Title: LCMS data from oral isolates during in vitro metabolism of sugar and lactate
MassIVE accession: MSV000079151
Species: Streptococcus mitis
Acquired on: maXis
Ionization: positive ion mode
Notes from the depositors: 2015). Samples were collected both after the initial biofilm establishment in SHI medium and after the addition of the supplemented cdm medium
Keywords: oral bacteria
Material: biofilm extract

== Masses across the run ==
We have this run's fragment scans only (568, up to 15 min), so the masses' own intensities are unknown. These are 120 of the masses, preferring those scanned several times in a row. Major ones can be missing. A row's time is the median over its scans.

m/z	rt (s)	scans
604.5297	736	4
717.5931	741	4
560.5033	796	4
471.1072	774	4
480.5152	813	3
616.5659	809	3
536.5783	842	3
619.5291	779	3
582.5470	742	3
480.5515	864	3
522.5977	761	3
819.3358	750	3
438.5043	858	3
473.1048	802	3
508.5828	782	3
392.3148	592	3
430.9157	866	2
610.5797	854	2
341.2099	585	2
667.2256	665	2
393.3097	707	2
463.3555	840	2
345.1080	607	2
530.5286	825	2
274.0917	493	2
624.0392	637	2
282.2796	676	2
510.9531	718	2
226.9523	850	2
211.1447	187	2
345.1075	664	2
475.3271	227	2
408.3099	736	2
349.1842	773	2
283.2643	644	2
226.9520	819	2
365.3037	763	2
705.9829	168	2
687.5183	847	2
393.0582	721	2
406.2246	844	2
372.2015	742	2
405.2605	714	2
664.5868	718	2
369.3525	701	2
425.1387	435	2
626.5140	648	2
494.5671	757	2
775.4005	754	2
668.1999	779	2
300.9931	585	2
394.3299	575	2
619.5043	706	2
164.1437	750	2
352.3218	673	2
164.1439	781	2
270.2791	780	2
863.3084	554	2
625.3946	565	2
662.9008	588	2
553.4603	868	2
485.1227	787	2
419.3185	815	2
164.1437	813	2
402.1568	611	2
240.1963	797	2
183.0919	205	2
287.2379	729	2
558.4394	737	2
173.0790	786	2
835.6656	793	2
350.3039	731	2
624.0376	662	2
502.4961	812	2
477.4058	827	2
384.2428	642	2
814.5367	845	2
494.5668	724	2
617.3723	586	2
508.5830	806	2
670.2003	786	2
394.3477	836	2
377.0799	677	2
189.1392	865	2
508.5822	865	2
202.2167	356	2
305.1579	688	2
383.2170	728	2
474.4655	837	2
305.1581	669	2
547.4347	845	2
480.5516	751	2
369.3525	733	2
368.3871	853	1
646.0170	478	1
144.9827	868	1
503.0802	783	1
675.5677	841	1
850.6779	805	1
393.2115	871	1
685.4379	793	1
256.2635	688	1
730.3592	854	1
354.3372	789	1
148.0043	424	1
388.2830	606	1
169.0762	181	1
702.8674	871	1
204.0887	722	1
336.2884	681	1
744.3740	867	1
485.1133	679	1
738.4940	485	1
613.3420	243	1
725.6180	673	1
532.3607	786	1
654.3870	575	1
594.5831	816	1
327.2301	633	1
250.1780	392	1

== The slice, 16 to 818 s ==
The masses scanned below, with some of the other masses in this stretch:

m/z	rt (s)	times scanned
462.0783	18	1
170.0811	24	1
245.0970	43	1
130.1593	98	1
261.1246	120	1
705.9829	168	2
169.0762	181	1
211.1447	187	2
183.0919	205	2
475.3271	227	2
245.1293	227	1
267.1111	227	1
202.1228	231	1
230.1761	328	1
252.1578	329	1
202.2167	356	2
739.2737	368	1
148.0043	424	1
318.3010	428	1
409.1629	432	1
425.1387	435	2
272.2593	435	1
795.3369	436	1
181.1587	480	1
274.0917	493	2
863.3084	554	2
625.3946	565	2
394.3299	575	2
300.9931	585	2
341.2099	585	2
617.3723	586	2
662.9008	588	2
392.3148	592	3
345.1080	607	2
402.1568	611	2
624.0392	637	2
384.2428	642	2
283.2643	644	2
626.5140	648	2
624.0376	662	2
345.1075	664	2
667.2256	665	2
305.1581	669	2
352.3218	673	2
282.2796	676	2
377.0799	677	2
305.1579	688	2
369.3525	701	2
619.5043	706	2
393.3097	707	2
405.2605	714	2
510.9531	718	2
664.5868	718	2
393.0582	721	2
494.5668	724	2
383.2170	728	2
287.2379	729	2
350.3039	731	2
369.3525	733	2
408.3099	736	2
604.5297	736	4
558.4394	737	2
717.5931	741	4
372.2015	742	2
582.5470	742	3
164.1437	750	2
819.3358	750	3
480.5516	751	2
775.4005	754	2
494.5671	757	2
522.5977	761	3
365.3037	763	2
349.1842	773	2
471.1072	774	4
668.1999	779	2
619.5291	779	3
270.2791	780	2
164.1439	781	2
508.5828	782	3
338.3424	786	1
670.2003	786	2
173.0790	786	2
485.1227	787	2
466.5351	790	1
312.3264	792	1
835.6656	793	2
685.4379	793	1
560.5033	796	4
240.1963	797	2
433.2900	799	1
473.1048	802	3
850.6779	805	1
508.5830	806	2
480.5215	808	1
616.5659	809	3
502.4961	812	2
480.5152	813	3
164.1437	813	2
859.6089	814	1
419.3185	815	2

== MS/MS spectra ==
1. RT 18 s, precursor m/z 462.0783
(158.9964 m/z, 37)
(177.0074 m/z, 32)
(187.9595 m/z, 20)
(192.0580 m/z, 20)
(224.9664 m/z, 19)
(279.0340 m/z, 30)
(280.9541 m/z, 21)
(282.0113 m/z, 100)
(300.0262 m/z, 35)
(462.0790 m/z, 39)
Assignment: Losses from the precursor: C6H10O5 to 300.0262, C6H12O6 to 282.0113.

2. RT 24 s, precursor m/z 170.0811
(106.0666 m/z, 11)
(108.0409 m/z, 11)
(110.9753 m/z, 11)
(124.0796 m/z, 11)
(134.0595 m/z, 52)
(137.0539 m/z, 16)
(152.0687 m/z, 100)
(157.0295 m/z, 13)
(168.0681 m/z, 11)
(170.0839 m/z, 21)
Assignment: C8H12NO3+; most likely C8H11NO3 as [M+H]+. No structure assigned.
Possible structures for C8H11NO3 [M+H]+ (probability): pyridoxine, Cc1ncc(CO)c(CO)c1O: 0.32; 2,5-bis(hydroxymethyl)-4-methylpyridin-3-ol, Cc1c(CO)cnc(CO)c1O: 0.05; Melanoxadin, CC(O)C(O)C=Cc1cocn1: 0.05; something else: 0.58
Peaks: 152.0687 = C8H10NO2+; 134.0595 = C8H8NO+; 106.0666 = C7H8N+

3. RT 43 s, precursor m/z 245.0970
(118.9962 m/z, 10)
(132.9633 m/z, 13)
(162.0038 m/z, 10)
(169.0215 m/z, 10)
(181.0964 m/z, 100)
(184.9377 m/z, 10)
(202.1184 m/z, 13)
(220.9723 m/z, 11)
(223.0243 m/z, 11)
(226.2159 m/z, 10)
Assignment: C10H17N2O3S+; most likely C10H16N2O3S as [M+H]+. No structure assigned. This scan alone may not settle the call.
Possible structures for C10H16N2O3S [M+H]+ (probability): Cyclo(L-Pro-OMet), C[S+]([O-])CCC1NC(=O)C2CCCN2C1=O: 0.17; CS(=O)CCN1CC(=O)N2CCCC2C1=O: 0.03; something else: 0.80
Peaks: 181.0964 = C9H13N2O2+

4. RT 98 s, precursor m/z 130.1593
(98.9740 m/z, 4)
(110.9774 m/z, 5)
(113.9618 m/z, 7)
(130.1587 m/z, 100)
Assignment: Ion formula probably C8H20N+.

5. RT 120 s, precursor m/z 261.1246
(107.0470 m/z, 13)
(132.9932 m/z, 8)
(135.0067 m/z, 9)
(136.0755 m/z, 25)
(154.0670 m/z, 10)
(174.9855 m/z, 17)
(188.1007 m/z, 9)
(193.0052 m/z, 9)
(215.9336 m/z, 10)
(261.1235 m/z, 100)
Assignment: [M+H]+ of C14H16N2O3; a weak lead is cyclo(tyrosyl-prolyl), O=C1NC(Cc2ccc(O)cc2)C(=O)N2CCCC12 or something close to it.

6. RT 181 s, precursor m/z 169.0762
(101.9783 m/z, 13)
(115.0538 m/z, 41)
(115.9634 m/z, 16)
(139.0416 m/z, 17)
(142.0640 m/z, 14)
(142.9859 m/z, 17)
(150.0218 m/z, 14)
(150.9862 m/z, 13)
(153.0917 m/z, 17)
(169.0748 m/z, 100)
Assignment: C11H9N2+; most likely C11H8N2 as [M+H]+. No structure assigned.

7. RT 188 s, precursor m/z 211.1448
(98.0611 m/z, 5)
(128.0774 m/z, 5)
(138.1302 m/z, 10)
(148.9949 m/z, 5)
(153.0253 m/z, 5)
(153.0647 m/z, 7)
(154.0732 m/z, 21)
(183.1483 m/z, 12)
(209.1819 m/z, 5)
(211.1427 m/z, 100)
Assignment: [M+H]+ of C11H18N2O2; a weak lead is Cyclo(proline-leucine), CC(C)CC1NC(=O)C2CCCN2C1=O or something close to it.

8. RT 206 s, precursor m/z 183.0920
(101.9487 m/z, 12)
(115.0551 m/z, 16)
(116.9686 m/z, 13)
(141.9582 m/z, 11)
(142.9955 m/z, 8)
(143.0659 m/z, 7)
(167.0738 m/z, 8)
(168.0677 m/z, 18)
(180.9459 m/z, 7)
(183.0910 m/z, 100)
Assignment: The ion is C12H11N2+. This scan alone may not settle the call.

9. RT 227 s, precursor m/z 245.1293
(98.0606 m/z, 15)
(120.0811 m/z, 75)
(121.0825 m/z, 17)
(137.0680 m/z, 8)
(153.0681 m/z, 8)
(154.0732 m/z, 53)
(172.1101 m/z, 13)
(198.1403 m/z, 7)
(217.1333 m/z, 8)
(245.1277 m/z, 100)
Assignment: C14H17N2O2+; most likely C14H16N2O2 as [M+H]+. No structure assigned. Class: Carboxylic acids and derivatives.
Possible structures for C14H16N2O2 [M+H]+ (probability): cyclo(L-Phe-D-Pro), O=C1NC(Cc2ccccc2)C(=O)N2CCCC12: 0.24; something else: 0.76
Peaks: 245.1277 = C14H17N2O2+ (precursor); 217.1333 = C13H17N2O+; 172.1101 = C12H14N+; 153.0681 = C12H9+; 120.0811 = C8H10N+; 98.0606 = C5H8NO+

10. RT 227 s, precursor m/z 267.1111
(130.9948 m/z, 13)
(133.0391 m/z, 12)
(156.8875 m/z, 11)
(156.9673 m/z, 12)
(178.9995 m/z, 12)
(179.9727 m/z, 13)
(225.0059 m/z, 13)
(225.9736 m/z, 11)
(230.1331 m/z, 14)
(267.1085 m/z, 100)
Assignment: Comes out with scan 9, and the two masses fit one molecule, C14H16N2O2, as [M+H]+ there and [M+Na]+ here. So this ion is probably C14H16N2NaO2+.

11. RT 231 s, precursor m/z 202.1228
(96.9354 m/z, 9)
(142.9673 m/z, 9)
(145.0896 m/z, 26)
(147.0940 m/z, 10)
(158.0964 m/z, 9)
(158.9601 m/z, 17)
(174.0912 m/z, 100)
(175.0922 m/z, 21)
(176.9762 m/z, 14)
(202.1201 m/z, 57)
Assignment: C13H16NO+; most likely C13H15NO as [M+H]+. No structure assigned.
Possible structures for C13H15NO [M+H]+ (probability): 6-ethoxy-2,4-dimethylquinoline, CCOc1ccc2nc(C)cc(C)c2c1: 0.15; something else: 0.85
Peaks: 202.1201 = C13H16NO+ (precursor); 174.0912 = C11H12NO+; 158.0964 = C11H12N+

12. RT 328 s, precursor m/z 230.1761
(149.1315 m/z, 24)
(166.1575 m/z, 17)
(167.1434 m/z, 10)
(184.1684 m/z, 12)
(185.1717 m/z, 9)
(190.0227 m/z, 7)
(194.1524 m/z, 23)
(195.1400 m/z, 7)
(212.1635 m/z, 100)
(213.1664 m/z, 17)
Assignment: The ion is C12H24NO3+.
Peaks: 212.1635 = C12H22NO2+; 194.1524 = C12H20NO+; 184.1684 = C11H22NO+; 167.1434 = C11H19O+; 166.1575 = C11H20N+; 149.1315 = C11H17+

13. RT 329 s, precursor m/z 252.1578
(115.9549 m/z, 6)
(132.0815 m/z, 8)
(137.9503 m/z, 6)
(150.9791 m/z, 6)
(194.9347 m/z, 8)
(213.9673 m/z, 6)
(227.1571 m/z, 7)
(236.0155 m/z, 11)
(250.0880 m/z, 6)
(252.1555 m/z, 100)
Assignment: The ion is C12H23NNaO3+. This ion alone may not settle the call.

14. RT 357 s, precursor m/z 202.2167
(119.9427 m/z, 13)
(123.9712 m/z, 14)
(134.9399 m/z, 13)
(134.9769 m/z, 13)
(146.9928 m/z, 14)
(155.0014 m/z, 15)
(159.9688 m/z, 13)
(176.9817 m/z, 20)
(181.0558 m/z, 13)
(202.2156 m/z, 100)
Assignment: Ion formula probably C12H28NO+. This scan alone may not settle the call. Some main peaks are unassigned, so the spectrum may be mixed.

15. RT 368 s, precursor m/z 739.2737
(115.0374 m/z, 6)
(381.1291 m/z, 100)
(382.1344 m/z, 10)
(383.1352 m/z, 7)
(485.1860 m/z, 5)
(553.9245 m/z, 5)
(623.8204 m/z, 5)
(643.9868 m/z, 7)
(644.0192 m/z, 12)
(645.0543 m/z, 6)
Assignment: The ion is C40H44NaO12+.

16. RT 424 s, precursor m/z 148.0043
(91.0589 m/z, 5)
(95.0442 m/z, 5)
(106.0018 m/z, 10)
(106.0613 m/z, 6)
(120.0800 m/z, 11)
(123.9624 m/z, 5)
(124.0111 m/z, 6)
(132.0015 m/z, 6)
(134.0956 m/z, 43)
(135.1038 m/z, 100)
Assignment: Ion formula probably C2H7NNaO3S+. Some main peaks are unassigned, so the spectrum may be mixed.

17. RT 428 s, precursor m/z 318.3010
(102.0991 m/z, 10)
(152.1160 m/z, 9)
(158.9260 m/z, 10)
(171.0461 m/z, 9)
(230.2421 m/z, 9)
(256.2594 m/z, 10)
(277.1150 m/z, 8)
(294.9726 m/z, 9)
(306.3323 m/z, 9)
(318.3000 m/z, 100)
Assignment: Ion formula probably C18H40NO3+. This scan alone may not settle the call.

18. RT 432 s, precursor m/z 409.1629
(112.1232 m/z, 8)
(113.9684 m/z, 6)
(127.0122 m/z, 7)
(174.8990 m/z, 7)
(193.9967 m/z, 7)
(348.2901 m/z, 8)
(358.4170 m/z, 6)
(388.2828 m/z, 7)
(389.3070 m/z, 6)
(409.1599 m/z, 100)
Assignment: Ion formula probably C22H26NaO6+. This ion alone may not settle the call.

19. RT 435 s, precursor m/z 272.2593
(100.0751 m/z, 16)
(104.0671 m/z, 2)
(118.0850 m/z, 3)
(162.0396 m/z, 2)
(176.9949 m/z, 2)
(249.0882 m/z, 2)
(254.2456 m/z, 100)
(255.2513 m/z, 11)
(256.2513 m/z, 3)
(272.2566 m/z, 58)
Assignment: C16H34NO2+; most likely C16H33NO2 as [M+H]+. No structure assigned. This scan alone may not settle the call.
Peaks: 272.2566 = C16H34NO2+ (precursor); 254.2456 = C16H32NO+; 100.0751 = C5H10NO+

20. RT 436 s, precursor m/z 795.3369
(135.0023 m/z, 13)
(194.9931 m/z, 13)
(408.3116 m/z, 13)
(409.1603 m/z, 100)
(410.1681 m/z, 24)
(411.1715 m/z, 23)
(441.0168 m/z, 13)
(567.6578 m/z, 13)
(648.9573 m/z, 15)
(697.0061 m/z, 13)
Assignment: Ion formula probably C44H52NaO12+. This ion alone may not settle the call.

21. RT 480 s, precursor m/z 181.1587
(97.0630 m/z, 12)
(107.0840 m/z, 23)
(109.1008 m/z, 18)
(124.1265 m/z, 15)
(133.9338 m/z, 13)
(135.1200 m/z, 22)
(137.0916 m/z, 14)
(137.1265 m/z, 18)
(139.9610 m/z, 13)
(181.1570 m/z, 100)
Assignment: Ion formula probably C12H21O+.

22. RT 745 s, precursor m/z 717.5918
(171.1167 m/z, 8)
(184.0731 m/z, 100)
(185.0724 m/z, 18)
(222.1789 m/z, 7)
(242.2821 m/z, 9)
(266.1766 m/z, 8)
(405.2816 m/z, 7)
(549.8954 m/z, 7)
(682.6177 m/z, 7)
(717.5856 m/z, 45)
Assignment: The ion is C40H82N2O6P+. Class: Sphingolipids.
Peaks: 717.5856 = C40H82N2O6P+ (precursor); 242.2821 = C16H36N+; 171.1167 = C13H15+

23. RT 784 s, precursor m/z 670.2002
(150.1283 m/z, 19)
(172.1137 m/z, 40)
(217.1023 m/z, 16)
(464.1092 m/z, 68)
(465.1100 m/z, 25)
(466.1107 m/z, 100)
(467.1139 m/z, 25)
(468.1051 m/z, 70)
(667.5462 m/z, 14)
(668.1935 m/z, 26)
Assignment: Ranked ion formulas (unconfirmed): C26H40NO17S+ 0.13. By mass alone: 150.1283 C10H16N+.

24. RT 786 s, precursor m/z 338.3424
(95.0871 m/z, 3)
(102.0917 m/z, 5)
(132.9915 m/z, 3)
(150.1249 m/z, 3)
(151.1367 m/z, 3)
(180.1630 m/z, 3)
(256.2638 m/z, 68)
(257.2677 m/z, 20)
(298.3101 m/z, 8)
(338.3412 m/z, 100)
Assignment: [M+H]+ of C22H43NO; probably N-cyclohexylhexadecanamide, CCCCCCCCCCCCCCCC(=O)NC1CCCCC1 or a near isomer.
Peaks: 338.3412 = C22H44NO+ (precursor); 298.3101 = C19H40NO+; 256.2638 = C16H34NO+; 102.0917 = C5H12NO+; 95.0871 = C7H11+

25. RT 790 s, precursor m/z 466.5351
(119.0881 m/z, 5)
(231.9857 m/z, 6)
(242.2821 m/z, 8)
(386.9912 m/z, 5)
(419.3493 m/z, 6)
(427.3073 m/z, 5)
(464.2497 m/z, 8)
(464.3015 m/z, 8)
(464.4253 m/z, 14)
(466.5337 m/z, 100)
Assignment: Ion formula probably C32H68N+. This scan alone may not settle the call.

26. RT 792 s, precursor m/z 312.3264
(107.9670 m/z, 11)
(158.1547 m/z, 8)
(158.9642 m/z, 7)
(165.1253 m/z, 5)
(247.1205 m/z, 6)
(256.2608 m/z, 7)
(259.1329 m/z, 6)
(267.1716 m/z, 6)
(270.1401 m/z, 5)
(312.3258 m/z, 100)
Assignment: Ion formula probably C20H42NO+. This scan alone may not settle the call.

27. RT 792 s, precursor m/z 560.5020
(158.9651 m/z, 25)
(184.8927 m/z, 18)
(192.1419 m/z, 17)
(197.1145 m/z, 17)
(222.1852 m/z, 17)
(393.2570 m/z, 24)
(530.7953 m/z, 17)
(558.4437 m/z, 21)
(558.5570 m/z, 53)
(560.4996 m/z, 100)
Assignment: The ion is C34H67NNaO3+. This ion alone may not settle the call. Some main peaks are unassigned, so the spectrum may be mixed.

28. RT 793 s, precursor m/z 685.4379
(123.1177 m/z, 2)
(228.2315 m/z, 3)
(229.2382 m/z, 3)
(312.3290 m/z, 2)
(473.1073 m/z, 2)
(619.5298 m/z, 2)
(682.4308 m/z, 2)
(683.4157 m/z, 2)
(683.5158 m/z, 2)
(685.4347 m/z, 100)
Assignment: The ion is C42H63NaO4P+. This ion alone may not settle the call.

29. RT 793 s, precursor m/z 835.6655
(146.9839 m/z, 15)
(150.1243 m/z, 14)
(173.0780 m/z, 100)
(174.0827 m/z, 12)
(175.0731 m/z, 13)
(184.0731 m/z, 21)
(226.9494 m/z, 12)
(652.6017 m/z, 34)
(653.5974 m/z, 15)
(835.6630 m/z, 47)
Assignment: Ion formula probably C49H92N2O6P+. This scan alone may not settle the call.

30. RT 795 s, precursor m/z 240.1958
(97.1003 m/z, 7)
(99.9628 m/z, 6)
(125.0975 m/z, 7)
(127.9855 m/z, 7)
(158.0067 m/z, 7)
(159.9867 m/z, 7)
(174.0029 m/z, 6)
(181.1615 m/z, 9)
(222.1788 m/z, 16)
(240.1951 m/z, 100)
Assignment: Ion formula probably C14H26NO2+. This scan alone may not settle the call.

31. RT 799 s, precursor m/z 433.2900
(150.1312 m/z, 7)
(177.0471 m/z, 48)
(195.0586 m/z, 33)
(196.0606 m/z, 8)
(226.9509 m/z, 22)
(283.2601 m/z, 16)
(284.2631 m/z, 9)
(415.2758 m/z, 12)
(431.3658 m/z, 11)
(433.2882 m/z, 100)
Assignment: C25H41N2O2S+; most likely C25H40N2O2S as [M+H]+. No structure assigned. Class: Benzothiazoles. This scan alone may not settle the call.
Possible structures for C25H40N2O2S [M+H]+ (probability): CCCCCCCCCCCCCCCC(=O)OCCNc1nc2ccccc2s1 (in silico): 0.11; something else: 0.89
Peaks: 433.2882 = C25H41N2O2S+ (precursor); 415.2758 = C25H39N2OS+; 283.2601 = C18H35O2+; 195.0586 = C9H11N2OS+; 177.0471 = C9H9N2S+

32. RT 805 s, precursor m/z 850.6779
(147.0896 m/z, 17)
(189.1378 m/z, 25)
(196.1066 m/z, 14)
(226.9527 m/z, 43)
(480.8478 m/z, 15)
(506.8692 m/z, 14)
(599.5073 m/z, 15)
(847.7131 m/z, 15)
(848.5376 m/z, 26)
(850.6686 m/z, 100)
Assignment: Ion formula probably C48H93NNaO9+. This ion alone may not settle the call.

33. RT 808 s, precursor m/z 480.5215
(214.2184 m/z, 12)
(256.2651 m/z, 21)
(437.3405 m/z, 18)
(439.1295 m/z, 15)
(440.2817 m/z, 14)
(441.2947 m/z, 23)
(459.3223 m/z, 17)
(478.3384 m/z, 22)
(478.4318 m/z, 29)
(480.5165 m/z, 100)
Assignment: Ion formula probably C32H66NO+. This scan alone may not settle the call.

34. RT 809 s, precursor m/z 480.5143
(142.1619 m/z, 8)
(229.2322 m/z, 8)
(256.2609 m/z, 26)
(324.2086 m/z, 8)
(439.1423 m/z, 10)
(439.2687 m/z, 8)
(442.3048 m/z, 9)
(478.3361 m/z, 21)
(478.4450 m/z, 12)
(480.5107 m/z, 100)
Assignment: Ion formula probably C32H66NO+.

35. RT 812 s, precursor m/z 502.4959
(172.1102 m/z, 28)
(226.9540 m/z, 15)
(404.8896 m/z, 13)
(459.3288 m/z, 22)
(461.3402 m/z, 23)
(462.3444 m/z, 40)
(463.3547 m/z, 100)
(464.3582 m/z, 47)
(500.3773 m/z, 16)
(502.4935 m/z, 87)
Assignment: Ion formula probably C32H65NNaO+. This ion alone may not settle the call. Some main peaks are unassigned, so the spectrum may be mixed.

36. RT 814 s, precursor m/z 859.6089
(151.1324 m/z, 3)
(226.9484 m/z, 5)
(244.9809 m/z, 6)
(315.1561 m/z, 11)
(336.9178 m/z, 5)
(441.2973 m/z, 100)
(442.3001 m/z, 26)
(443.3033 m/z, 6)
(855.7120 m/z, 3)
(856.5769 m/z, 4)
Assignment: The ion is C52H84NaO8+. Class: Benzene and substituted derivatives.

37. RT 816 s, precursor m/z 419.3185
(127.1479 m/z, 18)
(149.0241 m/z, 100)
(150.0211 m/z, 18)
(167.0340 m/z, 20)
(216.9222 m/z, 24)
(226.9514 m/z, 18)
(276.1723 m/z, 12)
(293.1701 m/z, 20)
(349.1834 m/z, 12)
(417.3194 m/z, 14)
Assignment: C26H43O4+; most likely C26H42O4 as [M+H]+. No structure assigned.

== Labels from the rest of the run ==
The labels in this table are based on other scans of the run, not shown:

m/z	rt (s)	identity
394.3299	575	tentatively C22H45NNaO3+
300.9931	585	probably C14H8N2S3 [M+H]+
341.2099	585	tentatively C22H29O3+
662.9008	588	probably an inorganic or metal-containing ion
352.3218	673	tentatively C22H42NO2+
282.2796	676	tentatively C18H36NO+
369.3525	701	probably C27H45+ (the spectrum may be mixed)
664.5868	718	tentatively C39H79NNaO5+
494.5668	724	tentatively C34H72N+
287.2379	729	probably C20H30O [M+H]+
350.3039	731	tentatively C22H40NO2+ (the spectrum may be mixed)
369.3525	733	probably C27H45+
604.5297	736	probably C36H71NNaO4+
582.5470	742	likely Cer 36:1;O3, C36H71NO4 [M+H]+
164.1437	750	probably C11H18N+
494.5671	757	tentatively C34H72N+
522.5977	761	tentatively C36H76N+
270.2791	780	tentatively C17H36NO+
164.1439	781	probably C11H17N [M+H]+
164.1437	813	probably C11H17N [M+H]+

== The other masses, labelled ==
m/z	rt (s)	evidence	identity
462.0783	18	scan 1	unknown
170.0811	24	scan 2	probably C8H11NO3 [M+H]+
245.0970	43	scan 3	probably C10H16N2O3S [M+H]+
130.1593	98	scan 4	tentatively C8H20N+
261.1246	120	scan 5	tentatively cyclo(tyrosyl-prolyl) or an isomer, C14H16N2O3 [M+H]+
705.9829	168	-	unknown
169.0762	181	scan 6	probably C11H8N2 [M+H]+
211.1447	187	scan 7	tentatively Cyclo(proline-leucine) or an isomer, C11H18N2O2 [M+H]+
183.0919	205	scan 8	probably C12H11N2+
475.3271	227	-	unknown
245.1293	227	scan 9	probably C14H16N2O2 [M+H]+
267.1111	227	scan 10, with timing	probably [M+Na]+ of the molecule that gives 245.1293 (C14H16N2O2)
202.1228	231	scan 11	probably C13H15NO [M+H]+
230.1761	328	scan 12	C12H24NO3+
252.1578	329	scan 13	probably C12H23NNaO3+
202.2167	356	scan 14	tentatively C12H28NO+ (the spectrum may be mixed)
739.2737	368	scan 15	C40H44NaO12+
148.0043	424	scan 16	tentatively C2H7NNaO3S+ (the spectrum may be mixed)
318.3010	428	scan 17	tentatively C18H40NO3+
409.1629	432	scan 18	tentatively C22H26NaO6+
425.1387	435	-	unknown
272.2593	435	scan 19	probably C16H33NO2 [M+H]+
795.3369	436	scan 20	tentatively C44H52NaO12+
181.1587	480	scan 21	tentatively C12H21O+
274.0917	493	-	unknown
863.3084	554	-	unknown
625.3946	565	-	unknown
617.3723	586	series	probably a PEG-type polymer or detergent, one of a series with steps of C2H4O
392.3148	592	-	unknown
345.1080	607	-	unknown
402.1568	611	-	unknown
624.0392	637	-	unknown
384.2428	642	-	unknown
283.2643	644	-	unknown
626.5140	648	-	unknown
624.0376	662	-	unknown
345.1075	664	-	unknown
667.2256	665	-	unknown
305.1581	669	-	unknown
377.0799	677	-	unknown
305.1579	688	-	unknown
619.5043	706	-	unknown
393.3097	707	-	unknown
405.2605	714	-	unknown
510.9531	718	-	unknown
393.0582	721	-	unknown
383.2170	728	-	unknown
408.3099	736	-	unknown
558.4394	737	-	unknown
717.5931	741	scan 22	C40H82N2O6P+
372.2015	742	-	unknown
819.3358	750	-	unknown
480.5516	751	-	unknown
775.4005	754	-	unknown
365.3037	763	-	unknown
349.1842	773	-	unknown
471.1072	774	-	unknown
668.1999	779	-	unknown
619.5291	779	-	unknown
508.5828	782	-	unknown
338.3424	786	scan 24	likely N-cyclohexylhexadecanamide or an isomer, C22H43NO [M+H]+, usually a lab contaminant
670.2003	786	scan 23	unknown
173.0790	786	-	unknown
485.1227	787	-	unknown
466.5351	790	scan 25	tentatively C32H68N+
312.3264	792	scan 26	tentatively C20H42NO+
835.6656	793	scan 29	tentatively C49H92N2O6P+
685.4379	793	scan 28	probably C42H63NaO4P+
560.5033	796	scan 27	probably C34H67NNaO3+ (the spectrum may be mixed)
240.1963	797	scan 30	tentatively C14H26NO2+
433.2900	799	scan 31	probably C25H40N2O2S [M+H]+
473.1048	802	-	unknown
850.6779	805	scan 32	tentatively C48H93NNaO9+
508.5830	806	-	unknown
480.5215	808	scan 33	tentatively C32H66NO+
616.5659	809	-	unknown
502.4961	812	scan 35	tentatively C32H65NNaO+ (the spectrum may be mixed)
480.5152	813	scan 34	tentatively C32H66NO+
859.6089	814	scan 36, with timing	probably [2M+Na]+ of the molecule that gives 419.3185 (C26H42O4)
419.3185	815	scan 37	probably C26H42O4 [M+H]+

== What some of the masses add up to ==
- At 227 s, 2 masses probably come from one molecule, C14H16N2O2: 245.1293 [M+H]+ and 267.1111 [M+Na]+.
- At 815 s, 2 masses probably come from one molecule, C26H42O4: 419.3185 [M+H]+ and 859.6089 [2M+Na]+.